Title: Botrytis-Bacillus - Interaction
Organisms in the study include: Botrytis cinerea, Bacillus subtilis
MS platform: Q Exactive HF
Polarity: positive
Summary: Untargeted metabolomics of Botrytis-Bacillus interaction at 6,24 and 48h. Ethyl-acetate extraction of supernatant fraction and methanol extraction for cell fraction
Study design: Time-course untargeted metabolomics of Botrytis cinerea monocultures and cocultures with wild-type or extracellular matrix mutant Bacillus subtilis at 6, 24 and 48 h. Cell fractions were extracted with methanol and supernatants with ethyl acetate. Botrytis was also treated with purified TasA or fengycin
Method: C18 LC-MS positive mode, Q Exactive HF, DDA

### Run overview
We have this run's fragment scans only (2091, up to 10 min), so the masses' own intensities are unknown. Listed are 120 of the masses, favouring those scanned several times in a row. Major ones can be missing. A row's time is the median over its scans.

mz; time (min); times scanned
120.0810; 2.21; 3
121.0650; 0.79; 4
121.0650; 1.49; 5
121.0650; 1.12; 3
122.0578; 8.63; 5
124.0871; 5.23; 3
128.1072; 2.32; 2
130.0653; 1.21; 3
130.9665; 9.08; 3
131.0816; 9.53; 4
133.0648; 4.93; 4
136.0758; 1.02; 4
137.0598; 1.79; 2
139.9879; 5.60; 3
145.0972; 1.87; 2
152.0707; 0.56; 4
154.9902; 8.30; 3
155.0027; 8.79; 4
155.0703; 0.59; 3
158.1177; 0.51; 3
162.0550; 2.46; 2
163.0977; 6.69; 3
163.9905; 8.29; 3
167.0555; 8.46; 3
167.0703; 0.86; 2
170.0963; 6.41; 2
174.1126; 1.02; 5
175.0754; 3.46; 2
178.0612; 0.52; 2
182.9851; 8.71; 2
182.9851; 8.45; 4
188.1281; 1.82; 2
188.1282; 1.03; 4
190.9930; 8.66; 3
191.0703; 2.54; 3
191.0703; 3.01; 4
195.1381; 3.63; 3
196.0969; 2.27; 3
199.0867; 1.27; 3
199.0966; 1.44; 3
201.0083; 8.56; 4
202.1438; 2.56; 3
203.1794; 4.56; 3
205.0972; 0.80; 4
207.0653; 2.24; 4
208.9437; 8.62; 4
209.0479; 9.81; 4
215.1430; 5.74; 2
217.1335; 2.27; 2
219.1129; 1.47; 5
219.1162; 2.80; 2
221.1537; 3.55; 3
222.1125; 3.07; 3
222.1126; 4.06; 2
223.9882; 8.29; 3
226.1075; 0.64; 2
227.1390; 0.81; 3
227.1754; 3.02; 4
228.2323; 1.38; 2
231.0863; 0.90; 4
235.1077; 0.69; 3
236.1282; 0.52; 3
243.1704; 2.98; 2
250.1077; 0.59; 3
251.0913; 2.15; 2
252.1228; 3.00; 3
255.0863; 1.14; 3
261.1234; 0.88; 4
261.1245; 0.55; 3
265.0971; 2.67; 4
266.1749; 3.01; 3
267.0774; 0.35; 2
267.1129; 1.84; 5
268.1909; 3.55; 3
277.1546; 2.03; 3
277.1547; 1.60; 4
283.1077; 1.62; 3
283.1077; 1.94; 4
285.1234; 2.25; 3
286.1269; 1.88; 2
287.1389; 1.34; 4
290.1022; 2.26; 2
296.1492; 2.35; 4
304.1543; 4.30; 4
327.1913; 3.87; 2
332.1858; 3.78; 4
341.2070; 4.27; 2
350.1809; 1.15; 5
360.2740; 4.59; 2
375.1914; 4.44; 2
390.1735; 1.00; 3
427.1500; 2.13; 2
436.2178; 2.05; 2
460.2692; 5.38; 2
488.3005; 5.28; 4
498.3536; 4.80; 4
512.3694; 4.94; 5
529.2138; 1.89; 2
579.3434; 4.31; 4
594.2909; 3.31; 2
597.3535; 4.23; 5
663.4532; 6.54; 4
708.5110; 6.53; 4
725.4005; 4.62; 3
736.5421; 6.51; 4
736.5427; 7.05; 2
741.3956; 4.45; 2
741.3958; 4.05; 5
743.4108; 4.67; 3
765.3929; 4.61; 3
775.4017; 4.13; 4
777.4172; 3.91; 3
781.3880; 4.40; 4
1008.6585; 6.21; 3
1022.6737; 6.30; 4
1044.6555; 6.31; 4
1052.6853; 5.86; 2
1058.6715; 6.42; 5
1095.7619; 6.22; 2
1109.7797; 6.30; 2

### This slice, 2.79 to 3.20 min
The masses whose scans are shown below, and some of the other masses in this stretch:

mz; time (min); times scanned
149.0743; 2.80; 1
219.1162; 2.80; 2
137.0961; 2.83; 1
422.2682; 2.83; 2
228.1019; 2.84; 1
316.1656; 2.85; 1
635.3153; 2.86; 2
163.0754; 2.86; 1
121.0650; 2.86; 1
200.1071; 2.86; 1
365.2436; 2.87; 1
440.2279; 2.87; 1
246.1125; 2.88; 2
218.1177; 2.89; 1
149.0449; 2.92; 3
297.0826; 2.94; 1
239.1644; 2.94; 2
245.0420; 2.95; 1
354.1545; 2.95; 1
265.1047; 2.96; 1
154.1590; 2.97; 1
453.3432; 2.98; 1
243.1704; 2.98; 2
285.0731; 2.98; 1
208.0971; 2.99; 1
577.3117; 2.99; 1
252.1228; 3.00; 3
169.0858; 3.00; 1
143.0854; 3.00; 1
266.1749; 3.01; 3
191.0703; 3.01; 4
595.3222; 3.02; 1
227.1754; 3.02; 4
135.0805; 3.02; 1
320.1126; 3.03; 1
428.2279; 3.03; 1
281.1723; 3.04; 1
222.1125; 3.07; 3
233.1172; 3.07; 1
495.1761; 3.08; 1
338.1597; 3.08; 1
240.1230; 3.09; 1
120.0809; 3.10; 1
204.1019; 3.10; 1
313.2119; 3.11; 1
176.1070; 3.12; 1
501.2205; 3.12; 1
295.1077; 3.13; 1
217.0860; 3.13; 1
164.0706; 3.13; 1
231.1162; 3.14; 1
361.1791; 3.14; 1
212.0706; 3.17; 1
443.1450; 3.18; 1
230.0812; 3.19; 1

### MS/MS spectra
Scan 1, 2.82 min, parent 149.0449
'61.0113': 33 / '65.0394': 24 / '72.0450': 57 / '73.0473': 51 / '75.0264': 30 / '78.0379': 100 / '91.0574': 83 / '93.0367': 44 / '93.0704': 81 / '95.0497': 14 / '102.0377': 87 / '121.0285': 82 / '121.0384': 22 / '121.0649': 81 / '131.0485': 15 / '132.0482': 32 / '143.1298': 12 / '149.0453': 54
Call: Low-mass fragments fit 95.0497 C6H7O+, 72.0450 C3H6NO+.

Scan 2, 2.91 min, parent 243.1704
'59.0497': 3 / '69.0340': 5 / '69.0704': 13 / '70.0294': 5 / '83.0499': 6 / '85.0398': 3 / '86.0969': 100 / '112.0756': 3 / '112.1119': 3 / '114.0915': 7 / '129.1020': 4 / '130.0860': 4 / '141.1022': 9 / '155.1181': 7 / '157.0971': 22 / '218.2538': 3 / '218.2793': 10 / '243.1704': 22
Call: C12H23N2O3+; most likely C12H22N2O3 as [M+H]+. No structure assigned. Confidence 0.90.
Assigned peaks:
- 243.1704 C12H23N2O3+ (precursor)
- 157.0971 C7H13N2O2+ (C5H10O lost)
- 155.1181 C8H15N2O+ (C4H8O2 lost)
- 141.1022 C7H13N2O+
- 130.0860 C6H12NO2+
- 114.0915 C6H12NO+
- 86.0969 C5H12N+
- 83.0499 C5H7O+
- 70.0294 C3H4NO+
- 69.0704 C5H9+
- 69.0340 C4H5O+

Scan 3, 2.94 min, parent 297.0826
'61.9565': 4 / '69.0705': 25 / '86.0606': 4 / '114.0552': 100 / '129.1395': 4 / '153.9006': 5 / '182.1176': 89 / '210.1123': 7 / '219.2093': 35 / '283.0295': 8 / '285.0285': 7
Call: Low-mass fragments fit 114.0552 C5H8NO2+, 69.0705 C5H9+.

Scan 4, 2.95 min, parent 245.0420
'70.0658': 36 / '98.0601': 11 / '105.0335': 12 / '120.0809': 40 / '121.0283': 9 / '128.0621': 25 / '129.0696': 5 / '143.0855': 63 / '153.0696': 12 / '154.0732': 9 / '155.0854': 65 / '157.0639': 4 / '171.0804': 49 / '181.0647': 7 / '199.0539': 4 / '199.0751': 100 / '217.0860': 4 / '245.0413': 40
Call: Low-mass fragments fit 98.0601 C5H8NO+.

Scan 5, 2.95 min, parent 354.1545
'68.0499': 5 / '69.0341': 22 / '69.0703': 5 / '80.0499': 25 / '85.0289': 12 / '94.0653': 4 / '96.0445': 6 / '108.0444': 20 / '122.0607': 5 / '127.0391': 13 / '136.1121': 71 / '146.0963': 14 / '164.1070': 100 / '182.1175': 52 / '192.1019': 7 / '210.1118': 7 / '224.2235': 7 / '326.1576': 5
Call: Ion formula probably C17H24NO7+. Confidence 0.67.
Assigned peaks:
- 192.1019 C11H14NO2+
- 182.1175 C10H16NO2+
- 164.1070 C10H14NO+
- 146.0963 C10H12N+
- 136.1121 C9H14N+
- 127.0391 C6H7O3+
- 122.0607 C7H8NO+
- 108.0444 C6H6NO+
- 96.0445 C5H6NO+
- 94.0653 C6H8N+
- 85.0289 C4H5O2+
- 80.0499 C5H6N+
- 69.0703 C5H9+
- 69.0341 C4H5O+
- 68.0499 C4H6N+

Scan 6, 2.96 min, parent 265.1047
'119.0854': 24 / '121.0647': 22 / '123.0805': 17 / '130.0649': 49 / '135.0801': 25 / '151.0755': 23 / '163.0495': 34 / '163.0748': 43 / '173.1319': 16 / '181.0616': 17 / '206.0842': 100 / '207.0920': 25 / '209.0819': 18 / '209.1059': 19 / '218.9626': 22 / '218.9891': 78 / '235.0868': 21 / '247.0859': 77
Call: Low-mass fragments fit 130.0649 C9H8N+, 123.0805 C8H11O+, 121.0647 C8H9O+, 119.0854 C9H11+.

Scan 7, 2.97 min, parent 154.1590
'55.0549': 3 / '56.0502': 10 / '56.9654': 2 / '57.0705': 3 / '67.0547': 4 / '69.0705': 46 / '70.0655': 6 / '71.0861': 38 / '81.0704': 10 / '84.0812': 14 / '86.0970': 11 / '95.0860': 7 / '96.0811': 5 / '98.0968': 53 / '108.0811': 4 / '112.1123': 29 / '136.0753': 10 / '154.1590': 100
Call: The ion is C10H20N+. Confidence 1.00.
Assigned peaks:
- 154.1590 C10H20N+ (precursor)
- 112.1123 C7H14N+ (C3H6 lost)
- 98.0968 C6H12N+ (C4H8 lost)
- 96.0811 C6H10N+ (C4H10 lost)
- 95.0860 C7H11+ (C3H9N lost)
- 86.0970 C5H12N+ (C5H8 lost)
- 84.0812 C5H10N+ (C5H10 lost)
- 81.0704 C6H9+ (C4H11N lost)
- 71.0861 C5H11+ (C5H9N lost)
- 70.0655 C4H8N+ (C6H12 lost)
- 69.0705 C5H9+ (C5H11N lost)
- 67.0547 C5H7+ (C5H13N lost)
- 57.0705 C4H9+ (C6H11N lost)
- 56.0502 C3H6N+ (C7H14 lost)
- 55.0549 C4H7+ (C6H13N lost)

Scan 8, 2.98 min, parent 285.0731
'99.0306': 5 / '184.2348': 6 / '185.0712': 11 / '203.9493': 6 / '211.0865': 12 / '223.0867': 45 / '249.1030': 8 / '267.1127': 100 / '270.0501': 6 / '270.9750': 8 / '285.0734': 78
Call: The ion is C14H14NaO5+. This ion alone may not settle the call. Much of the strong signal is not assigned to this ion.

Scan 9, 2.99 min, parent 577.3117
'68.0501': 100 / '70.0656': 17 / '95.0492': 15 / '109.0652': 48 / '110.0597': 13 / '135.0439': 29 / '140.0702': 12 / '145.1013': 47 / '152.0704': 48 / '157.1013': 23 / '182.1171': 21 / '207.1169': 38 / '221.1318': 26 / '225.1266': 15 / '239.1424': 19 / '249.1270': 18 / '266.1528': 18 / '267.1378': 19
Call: Ion formula probably C30H45N2O9+. Confidence 0.72.
Assigned peaks:
- 267.1378 C18H19O2+
- 249.1270 C18H17O+
- 207.1169 C16H15+
- 182.1171 C10H16NO2+
- 157.1013 C12H13+
- 152.0704 C8H10NO2+
- 145.1013 C11H13+
- 140.0702 C7H10NO2+
- 135.0439 C8H7O2+
- 110.0597 C6H8NO+
- 109.0652 C7H9O+
- 95.0492 C6H7O+
- 70.0656 C4H8N+
- 68.0501 C4H6N+

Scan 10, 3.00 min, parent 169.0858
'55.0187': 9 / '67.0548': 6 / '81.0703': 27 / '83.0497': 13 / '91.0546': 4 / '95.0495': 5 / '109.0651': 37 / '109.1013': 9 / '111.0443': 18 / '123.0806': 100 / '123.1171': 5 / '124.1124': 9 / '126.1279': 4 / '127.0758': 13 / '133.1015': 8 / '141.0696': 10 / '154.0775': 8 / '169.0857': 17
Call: The ion is C9H13O3+. Confidence 1.00.
Assigned peaks:
- 169.0857 C9H13O3+ (precursor)
- 127.0758 C7H11O2+ (C2H2O lost)
- 123.0806 C8H11O+ (CH2O2 lost)
- 111.0443 C6H7O2+ (C3H6O lost)
- 109.0651 C7H9O+ (C2H4O2 lost)
- 95.0495 C6H7O+ (C3H6O2 lost)
- 83.0497 C5H7O+ (C4H6O2 lost)
- 81.0703 C6H9+ (C3H4O3 lost)
- 67.0548 C5H7+
- 55.0187 C3H3O+
Structure candidates for C9H12O3 [M+H]+, most likely first:
- 0.06 3-methyl-2-(3-oxobutyl)-2H-furan-5-one, CC(=O)CCC1OC(=O)C=C1C
- 0.04 Epoxyoxophorone, CC1(C)CC(=O)C2OC2(C)C1=O
- 0.03 2-(3-oxobutyl)cyclopentane-1,3-dione, CC(=O)CCC1C(=O)CCC1=O
- 0.03 CC(=O)CCC1=C(C)COC1=O (in silico)
- 0.84 not listed

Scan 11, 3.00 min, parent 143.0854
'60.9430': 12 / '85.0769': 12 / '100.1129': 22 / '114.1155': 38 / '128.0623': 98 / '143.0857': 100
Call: Ion formula probably C11H11+. Confidence 0.89.
Assigned peaks:
- 143.0857 C11H11+ (precursor)
- 128.0623 C10H8+•

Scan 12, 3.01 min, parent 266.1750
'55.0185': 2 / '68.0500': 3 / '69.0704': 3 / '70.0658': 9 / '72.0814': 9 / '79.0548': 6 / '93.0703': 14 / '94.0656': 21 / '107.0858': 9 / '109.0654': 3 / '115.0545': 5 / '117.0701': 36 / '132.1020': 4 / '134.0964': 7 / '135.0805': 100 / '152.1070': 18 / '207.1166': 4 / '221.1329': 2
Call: The ion is C15H24NO3+. Confidence 1.00.
Assigned peaks:
- 152.1070 C9H14NO+
- 135.0805 C9H11O+
- 134.0964 C9H12N+
- 132.1020 C6H14NO2+
- 117.0701 C9H9+
- 115.0545 C9H7+
- 107.0858 C8H11+
- 94.0656 C6H8N+
- 93.0703 C7H9+
- 79.0548 C6H7+
- 72.0814 C4H10N+
- 70.0658 C4H8N+

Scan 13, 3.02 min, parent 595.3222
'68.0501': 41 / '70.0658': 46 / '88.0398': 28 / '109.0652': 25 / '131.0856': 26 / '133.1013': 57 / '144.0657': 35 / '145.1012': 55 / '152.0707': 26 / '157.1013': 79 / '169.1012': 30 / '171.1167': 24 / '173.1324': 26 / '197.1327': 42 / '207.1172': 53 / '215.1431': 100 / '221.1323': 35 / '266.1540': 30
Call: Ion formula probably C30H47N2O10+. This ion alone may not settle the call. Confidence 0.70.
Assigned peaks:
- 266.1540 C18H20NO+
- 221.1323 C17H17+
- 215.1431 C15H19O+
- 207.1172 C16H15+
- 197.1327 C15H17+
- 173.1324 C13H17+
- 171.1167 C13H15+
- 169.1012 C13H13+
- 157.1013 C12H13+
- 152.0707 C8H10NO2+
- 145.1012 C11H13+
- 144.0657 C6H10NO3+
- 133.1013 C10H13+
- 131.0856 C10H11+
- 109.0652 C7H9O+
- 88.0398 C3H6NO2+
- 70.0658 C4H8N+
- 68.0501 C4H6N+

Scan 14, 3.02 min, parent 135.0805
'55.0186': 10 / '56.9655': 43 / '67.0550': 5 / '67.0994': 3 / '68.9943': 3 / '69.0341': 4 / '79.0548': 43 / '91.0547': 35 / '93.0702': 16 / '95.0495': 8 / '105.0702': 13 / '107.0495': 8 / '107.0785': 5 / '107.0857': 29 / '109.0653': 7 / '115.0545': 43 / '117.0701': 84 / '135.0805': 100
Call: The ion is C9H11O+. Confidence 1.00.
Assigned peaks:
- 135.0805 C9H11O+ (precursor)
- 117.0701 C9H9+ (H2O lost)
- 109.0653 C7H9O+ (C2H2 lost)
- 107.0857 C8H11+ (CO lost)
- 107.0495 C7H7O+ (C2H4 lost)
- 105.0702 C8H9+ (CH2O lost)
- 95.0495 C6H7O+ (C3H4 lost)
- 93.0702 C7H9+ (C2H2O lost)
- 91.0547 C7H7+ (C2H4O lost)
- 79.0548 C6H7+ (C3H4O lost)
- 69.0341 C4H5O+ (C5H6 lost)
- 67.0550 C5H7+ (C4H4O lost)
- 55.0186 C3H3O+ (C6H8 lost)

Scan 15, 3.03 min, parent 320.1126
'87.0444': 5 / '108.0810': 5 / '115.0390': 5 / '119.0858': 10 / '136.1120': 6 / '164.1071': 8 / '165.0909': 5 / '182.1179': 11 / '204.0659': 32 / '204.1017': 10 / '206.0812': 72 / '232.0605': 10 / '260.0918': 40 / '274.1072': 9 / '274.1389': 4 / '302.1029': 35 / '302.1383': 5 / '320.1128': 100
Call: C16H18NO6+; most likely C16H17NO6 as [M+H]+. No structure assigned. Confidence 0.96.
Assigned peaks:
- 320.1128 C16H18NO6+ (precursor)
- 302.1029 C16H16NO5+ (H2O lost)
- 274.1072 C15H16NO4+ (CH2O2 lost)
- 260.0918 C14H14NO4+ (C2H4O2 lost)
- 232.0605 C12H10NO4+ (C4H8O2 lost)
- 206.0812 C11H12NO3+
- 204.1017 C12H14NO2+
- 204.0659 C11H10NO3+
- 165.0909 C10H13O2+
- 164.1071 C10H14NO+
- 136.1120 C9H14N+
- 119.0858 C9H11+
- 115.0390 C5H7O3+
- 108.0810 C7H10N+
- 87.0444 C4H7O2+

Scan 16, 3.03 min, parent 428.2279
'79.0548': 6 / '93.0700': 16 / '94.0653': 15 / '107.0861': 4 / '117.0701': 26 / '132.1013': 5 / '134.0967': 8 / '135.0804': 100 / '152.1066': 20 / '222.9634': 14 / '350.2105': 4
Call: Low-mass fragments fit 135.0804 C9H11O+, 134.0967 C9H12N+, 117.0701 C9H9+, 94.0653 C6H8N+, 93.0700 C7H9+, 79.0548 C6H7+.

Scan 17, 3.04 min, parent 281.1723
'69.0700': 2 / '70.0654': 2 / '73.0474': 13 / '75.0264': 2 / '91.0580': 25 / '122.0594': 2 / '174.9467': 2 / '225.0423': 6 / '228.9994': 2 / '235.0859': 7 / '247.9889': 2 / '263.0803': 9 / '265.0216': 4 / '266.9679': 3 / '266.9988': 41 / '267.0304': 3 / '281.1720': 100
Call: Likely siloxane background ion. Confidence 0.95.

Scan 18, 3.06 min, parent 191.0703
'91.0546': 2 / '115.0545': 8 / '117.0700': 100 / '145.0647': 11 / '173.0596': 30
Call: The ion is C11H11O3+. Confidence 1.00.
Assigned peaks:
- 173.0596 C11H9O2+ (H2O lost)
- 145.0647 C10H9O+ (CH2O2 lost)
- 117.0700 C9H9+ (C2H2O3 lost)
- 115.0545 C9H7+ (C2H4O3 lost)

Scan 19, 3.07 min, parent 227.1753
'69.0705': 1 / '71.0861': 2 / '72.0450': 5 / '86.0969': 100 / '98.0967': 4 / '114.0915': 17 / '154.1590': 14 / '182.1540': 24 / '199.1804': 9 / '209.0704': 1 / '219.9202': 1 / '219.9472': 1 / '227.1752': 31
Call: The ion is C12H23N2O2+. Confidence 1.00.
Assigned peaks:
- 227.1752 C12H23N2O2+ (precursor)
- 199.1804 C11H23N2O+ (CO lost)
- 182.1540 C11H20NO+ (CH3NO lost)
- 154.1590 C10H20N+ (C2H3NO2 lost)
- 114.0915 C6H12NO+
- 86.0969 C5H12N+
- 72.0450 C3H6NO+

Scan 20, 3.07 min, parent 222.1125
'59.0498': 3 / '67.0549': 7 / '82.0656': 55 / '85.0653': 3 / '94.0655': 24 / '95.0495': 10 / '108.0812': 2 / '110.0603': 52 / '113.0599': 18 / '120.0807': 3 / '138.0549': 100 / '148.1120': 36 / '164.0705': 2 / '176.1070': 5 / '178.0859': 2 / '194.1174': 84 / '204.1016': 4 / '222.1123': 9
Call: C12H16NO3+; most likely C12H15NO3 as [M+H]+. No structure assigned. Confidence 0.80.
Assigned peaks:
- 222.1123 C12H16NO3+ (precursor)
- 204.1016 C12H14NO2+ (H2O lost)
- 194.1174 C11H16NO2+ (CO lost)
- 176.1070 C11H14NO+ (CH2O2 lost)
- 148.1120 C10H14N+ (C2H2O3 lost)
- 138.0549 C7H8NO2+ (C5H8O lost)
- 113.0599 C6H9O2+
- 110.0603 C6H8NO+
- 95.0495 C6H7O+
- 94.0655 C6H8N+
- 82.0656 C5H8N+
- 67.0549 C5H7+
Structure candidates for C12H15NO3 [M+H]+, most likely first:
- 0.31 CCC(C)C1C(=O)OCc2ccc(C=O)n21
- 0.03 Cc1ccc(C=O)n1C1C(=O)OC(C)C1C (in silico)
- 0.66 not listed

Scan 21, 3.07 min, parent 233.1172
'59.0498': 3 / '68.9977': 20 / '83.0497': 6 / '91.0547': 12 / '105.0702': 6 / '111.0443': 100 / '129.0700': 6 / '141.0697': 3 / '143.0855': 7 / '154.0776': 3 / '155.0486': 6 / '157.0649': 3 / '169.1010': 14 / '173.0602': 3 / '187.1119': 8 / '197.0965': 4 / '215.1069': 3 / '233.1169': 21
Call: The ion is C14H17O3+. Confidence 1.00.
Assigned peaks:
- 233.1169 C14H17O3+ (precursor)
- 187.1119 C13H15O+ (CH2O2 lost)
- 169.1010 C13H13+ (CH2O2 + H2O lost)
- 155.0486 C11H7O+
- 143.0855 C11H11+ (C3H6O3 lost)
- 129.0700 C10H9+
- 111.0443 C6H7O2+
- 105.0702 C8H9+
- 91.0547 C7H7+
- 83.0497 C5H7O+
- 68.9977 C3HO2+

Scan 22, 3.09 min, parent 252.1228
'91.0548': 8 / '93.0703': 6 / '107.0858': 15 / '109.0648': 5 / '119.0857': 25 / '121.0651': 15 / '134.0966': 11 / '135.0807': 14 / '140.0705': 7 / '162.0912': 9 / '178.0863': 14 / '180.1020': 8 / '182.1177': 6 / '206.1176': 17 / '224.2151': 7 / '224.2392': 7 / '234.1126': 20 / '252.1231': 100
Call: The ion is C13H18NO4+. Confidence 1.00.
Assigned peaks:
- 252.1231 C13H18NO4+ (precursor)
- 234.1126 C13H16NO3+ (H2O lost)
- 206.1176 C12H16NO2+ (CH2O2 lost)
- 182.1177 C10H16NO2+ (C3H2O2 lost)
- 180.1020 C10H14NO2+ (C3H4O2 lost)
- 178.0863 C10H12NO2+ (C3H6O2 lost)
- 162.0912 C10H12NO+ (C3H6O3 lost)
- 140.0705 C7H10NO2+
- 135.0807 C9H11O+
- 134.0966 C9H12N+
- 121.0651 C8H9O+
- 119.0857 C9H11+
- 109.0648 C7H9O+
- 107.0858 C8H11+
- 93.0703 C7H9+
- 91.0548 C7H7+

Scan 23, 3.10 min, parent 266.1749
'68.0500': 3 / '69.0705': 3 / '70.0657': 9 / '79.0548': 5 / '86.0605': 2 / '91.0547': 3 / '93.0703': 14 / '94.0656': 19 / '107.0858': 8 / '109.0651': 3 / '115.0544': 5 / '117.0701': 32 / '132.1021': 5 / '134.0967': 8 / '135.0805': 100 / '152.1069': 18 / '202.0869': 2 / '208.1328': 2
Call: The ion is C15H24NO3+. Confidence 1.00.
Assigned peaks:
- 152.1069 C9H14NO+
- 135.0805 C9H11O+
- 134.0967 C9H12N+
- 132.1021 C6H14NO2+
- 117.0701 C9H9+
- 115.0544 C9H7+
- 107.0858 C8H11+
- 94.0656 C6H8N+
- 93.0703 C7H9+
- 79.0548 C6H7+
- 70.0657 C4H8N+

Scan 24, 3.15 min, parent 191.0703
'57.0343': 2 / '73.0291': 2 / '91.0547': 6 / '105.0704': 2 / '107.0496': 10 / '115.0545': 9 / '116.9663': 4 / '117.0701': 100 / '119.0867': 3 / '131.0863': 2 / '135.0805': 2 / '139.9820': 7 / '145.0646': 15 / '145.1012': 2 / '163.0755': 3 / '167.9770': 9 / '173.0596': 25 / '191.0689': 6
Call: The ion is C11H11O3+. Confidence 1.00.
Assigned peaks:
- 191.0689 C11H11O3+ (precursor)
- 173.0596 C11H9O2+ (H2O lost)
- 145.0646 C10H9O+ (CH2O2 lost)
- 117.0701 C9H9+ (C2H2O3 lost)
- 115.0545 C9H7+ (C2H4O3 lost)
- 107.0496 C7H7O+ (C4H4O2 lost)
- 91.0547 C7H7+

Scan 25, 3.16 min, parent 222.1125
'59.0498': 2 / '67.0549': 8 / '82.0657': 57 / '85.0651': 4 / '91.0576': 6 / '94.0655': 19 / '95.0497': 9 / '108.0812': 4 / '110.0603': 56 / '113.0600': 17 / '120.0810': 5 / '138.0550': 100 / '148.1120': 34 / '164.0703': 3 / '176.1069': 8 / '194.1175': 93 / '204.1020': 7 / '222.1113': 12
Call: The ion is C12H16NO3+. Confidence 0.99.
Assigned peaks:
- 222.1113 C12H16NO3+ (precursor)
- 204.1020 C12H14NO2+ (H2O lost)
- 194.1175 C11H16NO2+ (CO lost)
- 176.1069 C11H14NO+ (CH2O2 lost)
- 148.1120 C10H14N+ (C2H2O3 lost)
- 138.0550 C7H8NO2+ (C5H8O lost)
- 120.0810 C8H10N+
- 113.0600 C6H9O2+
- 110.0603 C6H8NO+
- 95.0497 C6H7O+
- 94.0655 C6H8N+
- 82.0657 C5H8N+
- 67.0549 C5H7+

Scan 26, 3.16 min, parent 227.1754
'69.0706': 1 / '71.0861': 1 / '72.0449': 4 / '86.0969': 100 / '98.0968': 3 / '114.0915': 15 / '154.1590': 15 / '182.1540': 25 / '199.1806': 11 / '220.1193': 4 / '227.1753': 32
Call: The ion is C12H23N2O2+. Confidence 1.00. Likely class: Carboxylic acids and derivatives.
Assigned peaks:
- 227.1753 C12H23N2O2+ (precursor)
- 199.1806 C11H23N2O+ (CO lost)
- 182.1540 C11H20NO+ (CH3NO lost)
- 154.1590 C10H20N+ (C2H3NO2 lost)
- 114.0915 C6H12NO+
- 86.0969 C5H12N+
- 72.0449 C3H6NO+

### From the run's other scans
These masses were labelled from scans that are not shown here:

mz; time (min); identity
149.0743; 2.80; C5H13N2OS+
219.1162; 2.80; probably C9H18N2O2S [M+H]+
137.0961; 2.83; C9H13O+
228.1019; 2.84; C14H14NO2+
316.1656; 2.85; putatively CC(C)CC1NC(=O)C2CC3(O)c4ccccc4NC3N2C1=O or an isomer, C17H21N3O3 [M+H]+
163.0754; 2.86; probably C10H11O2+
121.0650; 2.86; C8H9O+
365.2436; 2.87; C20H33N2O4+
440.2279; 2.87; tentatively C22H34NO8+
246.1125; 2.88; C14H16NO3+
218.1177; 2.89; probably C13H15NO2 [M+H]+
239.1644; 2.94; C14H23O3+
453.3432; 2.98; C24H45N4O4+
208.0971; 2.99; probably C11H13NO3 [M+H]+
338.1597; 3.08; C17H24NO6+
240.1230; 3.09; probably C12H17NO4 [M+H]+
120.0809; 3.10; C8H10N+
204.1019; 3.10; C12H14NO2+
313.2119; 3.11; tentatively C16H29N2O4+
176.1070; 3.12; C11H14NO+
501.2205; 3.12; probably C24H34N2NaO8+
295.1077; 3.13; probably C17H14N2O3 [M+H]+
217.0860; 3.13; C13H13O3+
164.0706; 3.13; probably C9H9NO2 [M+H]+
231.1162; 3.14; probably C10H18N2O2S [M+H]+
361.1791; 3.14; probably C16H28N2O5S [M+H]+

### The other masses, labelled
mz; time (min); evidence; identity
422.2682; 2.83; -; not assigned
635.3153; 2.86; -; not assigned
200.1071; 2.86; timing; probably [M+H-H2O]+ of the molecule that gives 218.1177 (C13H15NO2)
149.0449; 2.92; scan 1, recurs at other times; not assigned (perhaps background, or a peak's tail)
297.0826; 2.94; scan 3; not assigned
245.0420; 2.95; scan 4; not assigned
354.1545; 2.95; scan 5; tentatively C17H24NO7+
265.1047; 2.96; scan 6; not assigned
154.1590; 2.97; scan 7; C10H20N+
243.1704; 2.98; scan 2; probably C12H22N2O3 [M+H]+
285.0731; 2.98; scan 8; probably C14H14NaO5+ (the spectrum may be mixed)
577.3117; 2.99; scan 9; tentatively C30H45N2O9+
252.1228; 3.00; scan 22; C13H18NO4+
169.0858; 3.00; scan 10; C9H13O3+
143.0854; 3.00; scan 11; tentatively C11H11+
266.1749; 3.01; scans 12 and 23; C15H24NO3+
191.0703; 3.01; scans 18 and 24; C11H11O3+
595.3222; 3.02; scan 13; tentatively C30H47N2O10+
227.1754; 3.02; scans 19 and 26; C12H23N2O2+
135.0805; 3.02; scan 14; C9H11O+
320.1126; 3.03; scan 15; probably C16H17NO6 [M+H]+
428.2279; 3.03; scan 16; not assigned
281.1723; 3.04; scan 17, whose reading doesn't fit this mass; not assigned
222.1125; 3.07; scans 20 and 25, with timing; probably [M+H-H2O]+ of the molecule that gives 240.1230 (C12H17NO4)
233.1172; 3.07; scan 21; C14H17O3+
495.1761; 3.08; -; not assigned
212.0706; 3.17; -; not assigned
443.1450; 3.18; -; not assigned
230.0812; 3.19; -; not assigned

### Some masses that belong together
- At 2.89 min, 2 masses probably come from one molecule, C13H15NO2: 218.1177 [M+H]+ and 200.1071 [M+H-H2O]+.
- At 3.09 min, 2 masses probably come from one molecule, C12H17NO4: 240.1230 [M+H]+ and 222.1125 [M+H-H2O]+.